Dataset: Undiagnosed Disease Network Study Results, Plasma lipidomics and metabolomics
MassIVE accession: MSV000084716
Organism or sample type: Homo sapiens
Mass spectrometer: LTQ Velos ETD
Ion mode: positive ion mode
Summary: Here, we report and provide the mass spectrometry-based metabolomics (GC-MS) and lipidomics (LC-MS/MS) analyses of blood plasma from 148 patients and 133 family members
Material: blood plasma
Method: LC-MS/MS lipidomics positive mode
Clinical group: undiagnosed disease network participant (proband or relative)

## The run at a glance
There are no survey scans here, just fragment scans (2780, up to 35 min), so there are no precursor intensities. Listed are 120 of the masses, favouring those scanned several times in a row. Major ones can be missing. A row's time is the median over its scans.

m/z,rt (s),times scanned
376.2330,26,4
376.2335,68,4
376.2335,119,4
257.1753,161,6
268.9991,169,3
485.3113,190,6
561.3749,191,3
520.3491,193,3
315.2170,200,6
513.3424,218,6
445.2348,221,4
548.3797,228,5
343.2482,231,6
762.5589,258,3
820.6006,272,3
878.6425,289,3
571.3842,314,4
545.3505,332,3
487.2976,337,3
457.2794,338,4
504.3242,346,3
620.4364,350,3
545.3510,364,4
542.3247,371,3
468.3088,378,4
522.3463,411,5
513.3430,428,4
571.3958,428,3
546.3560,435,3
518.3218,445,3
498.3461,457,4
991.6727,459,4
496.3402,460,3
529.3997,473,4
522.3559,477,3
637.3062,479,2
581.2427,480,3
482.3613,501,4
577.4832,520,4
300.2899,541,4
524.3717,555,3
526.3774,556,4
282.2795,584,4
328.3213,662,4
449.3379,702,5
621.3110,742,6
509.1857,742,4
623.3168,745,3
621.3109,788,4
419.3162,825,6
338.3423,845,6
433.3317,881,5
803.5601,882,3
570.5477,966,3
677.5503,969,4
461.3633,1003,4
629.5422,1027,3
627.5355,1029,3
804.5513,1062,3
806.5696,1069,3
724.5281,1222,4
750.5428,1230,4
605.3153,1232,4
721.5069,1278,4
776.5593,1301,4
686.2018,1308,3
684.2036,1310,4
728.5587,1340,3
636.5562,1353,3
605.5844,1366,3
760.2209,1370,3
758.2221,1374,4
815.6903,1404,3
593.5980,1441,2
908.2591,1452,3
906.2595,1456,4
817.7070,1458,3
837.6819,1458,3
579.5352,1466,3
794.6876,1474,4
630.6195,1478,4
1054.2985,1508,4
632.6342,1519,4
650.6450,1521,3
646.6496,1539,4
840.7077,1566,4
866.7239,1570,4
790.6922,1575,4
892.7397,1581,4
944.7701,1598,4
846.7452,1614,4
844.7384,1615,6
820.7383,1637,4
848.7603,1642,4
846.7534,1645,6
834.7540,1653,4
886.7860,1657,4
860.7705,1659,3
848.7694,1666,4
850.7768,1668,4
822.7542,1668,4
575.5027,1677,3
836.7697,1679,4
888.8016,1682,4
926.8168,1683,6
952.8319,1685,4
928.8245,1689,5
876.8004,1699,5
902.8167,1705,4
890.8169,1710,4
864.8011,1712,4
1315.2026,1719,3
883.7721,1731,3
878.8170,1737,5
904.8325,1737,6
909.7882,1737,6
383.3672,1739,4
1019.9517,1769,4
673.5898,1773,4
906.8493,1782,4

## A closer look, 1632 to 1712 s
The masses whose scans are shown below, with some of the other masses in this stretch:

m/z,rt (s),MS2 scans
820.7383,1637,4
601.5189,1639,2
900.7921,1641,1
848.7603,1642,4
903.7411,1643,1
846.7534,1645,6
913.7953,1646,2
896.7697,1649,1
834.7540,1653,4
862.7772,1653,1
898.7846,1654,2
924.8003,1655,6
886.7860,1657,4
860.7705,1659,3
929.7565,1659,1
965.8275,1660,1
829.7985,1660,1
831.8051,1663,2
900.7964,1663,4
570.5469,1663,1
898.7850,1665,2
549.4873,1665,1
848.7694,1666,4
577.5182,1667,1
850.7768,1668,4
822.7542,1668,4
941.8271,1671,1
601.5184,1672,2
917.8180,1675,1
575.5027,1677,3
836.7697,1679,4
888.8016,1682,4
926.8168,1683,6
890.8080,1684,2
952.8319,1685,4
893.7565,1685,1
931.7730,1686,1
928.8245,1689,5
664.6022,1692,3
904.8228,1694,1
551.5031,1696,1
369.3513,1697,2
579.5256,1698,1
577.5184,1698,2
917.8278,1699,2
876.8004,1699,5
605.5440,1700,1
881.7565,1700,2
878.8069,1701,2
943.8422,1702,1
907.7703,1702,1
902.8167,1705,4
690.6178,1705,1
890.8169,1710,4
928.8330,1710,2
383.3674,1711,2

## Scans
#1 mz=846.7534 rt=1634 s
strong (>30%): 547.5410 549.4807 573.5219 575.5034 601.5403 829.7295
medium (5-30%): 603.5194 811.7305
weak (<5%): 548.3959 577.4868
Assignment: The ion is C53H100NO6+. Class: Glycerolipids.
Peak assignments: 573.5219 C38H69O3+; 575.5034 C37H67O4+; 601.5403 C36H73O6+; 829.7295 C53H97O6+

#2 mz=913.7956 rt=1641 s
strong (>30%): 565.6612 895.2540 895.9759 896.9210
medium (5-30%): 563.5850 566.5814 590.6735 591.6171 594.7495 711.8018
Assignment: Tentative composition C57H105N2O6+. This ion alone may not settle the call.

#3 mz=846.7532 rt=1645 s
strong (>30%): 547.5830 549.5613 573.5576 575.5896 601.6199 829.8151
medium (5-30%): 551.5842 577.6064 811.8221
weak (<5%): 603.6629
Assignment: The ion is C53H100NO6+. A better scan would help confirm this.

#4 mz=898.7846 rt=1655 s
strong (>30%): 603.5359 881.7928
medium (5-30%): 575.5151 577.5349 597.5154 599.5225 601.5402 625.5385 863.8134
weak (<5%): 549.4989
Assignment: The ion is C57H104NO6+. Class: Glycerolipids. A better scan would help confirm this.
Peak assignments: 577.5349 C41H69O+; 599.5225 C36H71O6+; 601.5402 C36H73O6+; 603.5359 C39H71O4+; 625.5385 C38H73O6+

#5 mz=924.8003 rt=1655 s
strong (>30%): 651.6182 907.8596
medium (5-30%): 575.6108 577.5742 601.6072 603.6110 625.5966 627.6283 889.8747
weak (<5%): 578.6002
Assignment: Tentative composition C59H106NO6+.

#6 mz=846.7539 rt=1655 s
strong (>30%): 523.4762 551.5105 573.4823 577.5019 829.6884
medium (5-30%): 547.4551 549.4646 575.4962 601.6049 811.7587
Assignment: The ion is C53H100NO6+.

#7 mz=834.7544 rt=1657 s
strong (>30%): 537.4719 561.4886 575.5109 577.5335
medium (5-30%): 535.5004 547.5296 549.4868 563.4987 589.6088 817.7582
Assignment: The ion is C52H100NO6+.

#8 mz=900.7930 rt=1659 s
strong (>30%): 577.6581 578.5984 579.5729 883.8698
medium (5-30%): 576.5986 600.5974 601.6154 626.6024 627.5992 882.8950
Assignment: Tentative composition C57H104NO6+. What was isolated is the M+2 isotope of that ion.

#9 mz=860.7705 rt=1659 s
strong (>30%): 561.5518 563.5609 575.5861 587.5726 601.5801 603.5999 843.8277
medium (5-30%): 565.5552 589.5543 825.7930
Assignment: Tentative composition C54H102NO6+.

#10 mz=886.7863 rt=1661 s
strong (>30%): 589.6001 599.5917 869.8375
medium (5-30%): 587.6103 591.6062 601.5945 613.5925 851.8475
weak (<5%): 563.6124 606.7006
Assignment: Tentative composition C56H104NO6+.

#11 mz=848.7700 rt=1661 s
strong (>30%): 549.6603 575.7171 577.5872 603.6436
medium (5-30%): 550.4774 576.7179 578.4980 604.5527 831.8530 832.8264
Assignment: Tentative composition C53H102NO6+. A better scan would help confirm this.

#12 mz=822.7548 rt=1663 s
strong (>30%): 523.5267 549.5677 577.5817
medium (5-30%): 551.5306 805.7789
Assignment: The ion is C51H100NO6+. A better scan would help confirm this.

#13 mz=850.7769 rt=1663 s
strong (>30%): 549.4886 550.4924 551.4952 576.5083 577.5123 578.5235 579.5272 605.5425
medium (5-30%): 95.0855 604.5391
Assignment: Tentative composition C53H102NO6+. What was isolated is the M+2 isotope of that ion.

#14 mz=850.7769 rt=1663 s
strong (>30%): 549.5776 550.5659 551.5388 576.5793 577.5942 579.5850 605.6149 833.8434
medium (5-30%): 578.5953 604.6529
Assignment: Tentative composition C53H102NO6+.

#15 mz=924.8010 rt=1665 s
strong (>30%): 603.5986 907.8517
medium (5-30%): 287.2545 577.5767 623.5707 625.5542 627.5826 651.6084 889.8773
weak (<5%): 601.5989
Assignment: Tentative composition C59H106NO6+.
Peak assignments: 625.5542 C42H73O3+; 651.6084 C45H79O2+

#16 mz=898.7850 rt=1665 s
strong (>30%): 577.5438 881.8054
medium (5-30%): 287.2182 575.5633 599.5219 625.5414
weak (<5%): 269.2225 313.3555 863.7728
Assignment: Tentative composition C57H104NO6+.
Peak assignments: 599.5219 C36H71O6+; 625.5414 C38H73O6+

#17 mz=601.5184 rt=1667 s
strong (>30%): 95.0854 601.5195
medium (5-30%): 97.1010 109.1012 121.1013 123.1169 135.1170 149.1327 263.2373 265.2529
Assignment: Tentative composition C39H69O4+.
Peak assignments: 95.0854 C7H11+; 97.1010 C7H13+; 109.1012 C8H13+; 121.1013 C9H13+; 123.1169 C9H15+; 135.1170 C10H15+; 149.1327 C11H17+; 263.2373 C18H31O+; 265.2529 C18H33O+; 601.5195 C39H69O4+ (precursor)

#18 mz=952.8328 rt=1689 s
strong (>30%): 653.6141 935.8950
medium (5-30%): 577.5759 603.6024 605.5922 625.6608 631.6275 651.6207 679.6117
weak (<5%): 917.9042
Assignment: Tentative composition C61H110NO6+.

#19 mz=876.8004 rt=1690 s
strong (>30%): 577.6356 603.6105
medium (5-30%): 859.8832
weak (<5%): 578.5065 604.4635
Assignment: The ion is C55H106NO6+. A better scan would help confirm this.

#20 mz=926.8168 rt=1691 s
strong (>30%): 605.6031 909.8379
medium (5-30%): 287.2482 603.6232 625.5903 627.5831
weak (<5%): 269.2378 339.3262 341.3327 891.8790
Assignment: Tentative composition C59H108NO6+.
Peak assignments: 605.6031 C44H77+; 625.5903 C43H77O2+

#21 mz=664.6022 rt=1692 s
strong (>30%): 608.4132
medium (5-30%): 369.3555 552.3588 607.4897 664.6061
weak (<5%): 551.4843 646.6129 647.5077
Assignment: Tentative composition C45H78NO2+. A better scan would help confirm this. Some main peaks are unassigned, so the spectrum may be mixed.

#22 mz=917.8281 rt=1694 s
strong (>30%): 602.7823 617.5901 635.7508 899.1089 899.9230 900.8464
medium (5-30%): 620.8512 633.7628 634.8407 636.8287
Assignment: Tentative composition C57H109N2O6+. This ion alone may not settle the call.

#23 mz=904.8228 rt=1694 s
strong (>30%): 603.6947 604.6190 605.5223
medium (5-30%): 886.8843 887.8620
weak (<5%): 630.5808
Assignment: The ion is C57H108NO6+. What was isolated is the M+2 isotope of that ion.

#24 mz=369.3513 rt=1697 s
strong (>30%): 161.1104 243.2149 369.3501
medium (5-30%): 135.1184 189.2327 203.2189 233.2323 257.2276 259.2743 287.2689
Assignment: Tentative composition C27H45+. A better scan would help confirm this. Some main peaks are unassigned, so the spectrum may be mixed.

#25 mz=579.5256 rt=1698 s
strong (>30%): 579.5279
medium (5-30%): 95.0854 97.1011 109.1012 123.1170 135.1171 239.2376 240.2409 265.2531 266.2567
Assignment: Small ions: 135.1171 C10H15+, 123.1170 C9H15+, 109.1012 C8H13+, 97.1011 C7H13+, 95.0854 C7H11+. No confident formula. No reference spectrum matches.

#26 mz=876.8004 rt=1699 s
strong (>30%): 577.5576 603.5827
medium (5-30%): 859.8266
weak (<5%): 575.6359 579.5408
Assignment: Likely formula C55H102O6 ([M+NH4]+, ion C55H106NO6+). Class: Glycerolipids. A better scan would help confirm this.
Peak assignments: 577.5576 C38H73O3+

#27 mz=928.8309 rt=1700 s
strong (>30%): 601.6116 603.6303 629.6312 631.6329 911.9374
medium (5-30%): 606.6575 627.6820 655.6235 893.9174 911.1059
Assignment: The ion is C59H110NO6+. A better scan would help confirm this.

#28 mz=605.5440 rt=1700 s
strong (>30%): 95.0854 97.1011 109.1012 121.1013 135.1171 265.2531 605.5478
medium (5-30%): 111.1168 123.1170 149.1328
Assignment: Small ions: 149.1328 C11H17+, 135.1171 C10H15+, 123.1170 C9H15+, 121.1013 C9H13+, 111.1168 C8H15+, 109.1012 C8H13+, 97.1011 C7H13+, 95.0854 C7H11+. No confident formula. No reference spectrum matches.

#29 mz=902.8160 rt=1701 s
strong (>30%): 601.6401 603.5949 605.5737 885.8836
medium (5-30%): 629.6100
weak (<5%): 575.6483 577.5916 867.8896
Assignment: Tentative composition C57H108NO6+.
Peak assignments: 629.6100 C39H81O5+

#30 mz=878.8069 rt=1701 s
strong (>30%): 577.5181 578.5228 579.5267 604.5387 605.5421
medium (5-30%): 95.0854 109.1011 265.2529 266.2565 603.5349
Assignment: Tentative composition C55H106NO6+. What was isolated is the M+2 isotope of that ion.

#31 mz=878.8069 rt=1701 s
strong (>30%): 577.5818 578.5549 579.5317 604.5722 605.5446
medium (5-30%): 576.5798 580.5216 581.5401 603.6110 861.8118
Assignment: Tentative composition C55H106NO6+. What was isolated is the M+2 isotope of that ion.

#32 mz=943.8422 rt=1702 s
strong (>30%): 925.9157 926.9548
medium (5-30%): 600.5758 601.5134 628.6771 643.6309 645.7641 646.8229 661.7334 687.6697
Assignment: Tentative composition C59H111N2O6+. This ion alone may not settle the call.

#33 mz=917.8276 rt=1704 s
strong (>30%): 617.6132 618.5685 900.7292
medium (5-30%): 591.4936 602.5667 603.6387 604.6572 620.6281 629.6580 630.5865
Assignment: Tentative composition C57H109N2O6+. This ion alone may not settle the call.
Peak assignments: 602.5667 C40H74O3+•; 618.5685 C36H76NO6+; 620.6281 C45H80+•; 629.6580 C44H85O+

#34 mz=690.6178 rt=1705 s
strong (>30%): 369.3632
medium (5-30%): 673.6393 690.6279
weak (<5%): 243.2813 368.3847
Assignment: Tentative composition C47H80NO2+. A better scan would help confirm this.

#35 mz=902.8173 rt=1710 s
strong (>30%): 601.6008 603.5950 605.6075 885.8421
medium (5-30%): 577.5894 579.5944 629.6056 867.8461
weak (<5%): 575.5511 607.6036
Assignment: Tentative composition C57H108NO6+.

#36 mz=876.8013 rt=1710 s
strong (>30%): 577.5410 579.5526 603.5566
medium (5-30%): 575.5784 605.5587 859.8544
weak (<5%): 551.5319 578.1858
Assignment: Tentative composition C55H106NO6+.
Peak assignments: 575.5784 C39H75O2+; 603.5566 C36H75O6+

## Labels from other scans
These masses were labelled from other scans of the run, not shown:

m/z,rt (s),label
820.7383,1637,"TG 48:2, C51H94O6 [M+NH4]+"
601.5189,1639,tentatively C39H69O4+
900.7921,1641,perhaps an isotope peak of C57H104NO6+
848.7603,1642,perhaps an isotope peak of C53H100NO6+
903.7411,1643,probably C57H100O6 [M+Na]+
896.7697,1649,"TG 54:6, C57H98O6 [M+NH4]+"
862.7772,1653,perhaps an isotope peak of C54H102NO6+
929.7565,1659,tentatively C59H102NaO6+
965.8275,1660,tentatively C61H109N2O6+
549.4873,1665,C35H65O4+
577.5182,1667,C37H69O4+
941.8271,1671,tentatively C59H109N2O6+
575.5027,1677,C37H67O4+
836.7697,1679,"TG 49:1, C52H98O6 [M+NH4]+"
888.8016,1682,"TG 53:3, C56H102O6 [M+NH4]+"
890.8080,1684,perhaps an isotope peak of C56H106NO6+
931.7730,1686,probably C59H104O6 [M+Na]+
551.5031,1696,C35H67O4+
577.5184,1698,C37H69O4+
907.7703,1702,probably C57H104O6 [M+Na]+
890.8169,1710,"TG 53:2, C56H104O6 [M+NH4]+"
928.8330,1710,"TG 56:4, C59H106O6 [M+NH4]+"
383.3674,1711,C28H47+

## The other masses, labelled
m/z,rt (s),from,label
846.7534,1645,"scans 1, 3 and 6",C53H100NO6+
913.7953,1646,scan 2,tentatively C57H105N2O6+
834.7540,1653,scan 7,probably C52H100NO6+
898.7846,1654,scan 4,probably C57H104NO6+
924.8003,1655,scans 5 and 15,tentatively C59H106NO6+
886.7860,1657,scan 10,tentatively C56H104NO6+
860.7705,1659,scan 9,tentatively C54H102NO6+
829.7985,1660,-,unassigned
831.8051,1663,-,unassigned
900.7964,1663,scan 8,perhaps an isotope peak of C57H104NO6+
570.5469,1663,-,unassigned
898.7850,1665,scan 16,tentatively C57H104NO6+
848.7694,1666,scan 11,tentatively C53H102NO6+
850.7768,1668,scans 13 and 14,perhaps an isotope peak of C53H102NO6+
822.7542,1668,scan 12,probably C51H100NO6+
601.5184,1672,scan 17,tentatively C39H69O4+
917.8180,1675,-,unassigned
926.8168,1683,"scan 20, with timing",probably [M+NH4]+ of the molecule that gives 931.7730 (C59H104O6)
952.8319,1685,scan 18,tentatively C61H110NO6+
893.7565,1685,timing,probably [M+Na]+ of the molecule that gives 888.8016 (TG 53:3)
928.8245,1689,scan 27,probably C59H110NO6+
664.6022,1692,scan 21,tentatively C45H78NO2+ (the spectrum may be mixed)
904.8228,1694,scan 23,perhaps an isotope peak of C57H108NO6+
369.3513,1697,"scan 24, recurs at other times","tentatively C27H45+ (the spectrum may be mixed) (perhaps background, or a peak's tail)"
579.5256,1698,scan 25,unassigned
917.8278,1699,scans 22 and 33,tentatively C57H109N2O6+
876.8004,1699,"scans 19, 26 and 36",probably C55H102O6 [M+NH4]+
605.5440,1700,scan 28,unassigned
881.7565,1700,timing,probably [M+Na]+ of the molecule that gives 876.8004 (C55H102O6)
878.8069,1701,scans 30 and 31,perhaps an isotope peak of C55H106NO6+
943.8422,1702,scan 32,tentatively C59H111N2O6+
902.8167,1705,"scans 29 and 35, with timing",probably [M+NH4]+ of the molecule that gives 907.7703 (C57H104O6)
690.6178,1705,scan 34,tentatively C47H80NO2+

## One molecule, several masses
- At 1682 s, 2 masses probably come from one molecule, TG 53:3 (C56H102O6): 888.8016 [M+NH4]+ and 893.7565 [M+Na]+.
- At 1686 s, 2 masses probably come from one molecule, C59H104O6: 931.7730 [M+Na]+ and 926.8168 [M+NH4]+.
- At 1699 s, 2 masses probably come from one molecule, C55H102O6: 876.8004 [M+NH4]+ and 881.7565 [M+Na]+.
- At 1702 s, 2 masses probably come from one molecule, C57H104O6: 907.7703 [M+Na]+ and 902.8167 [M+NH4]+.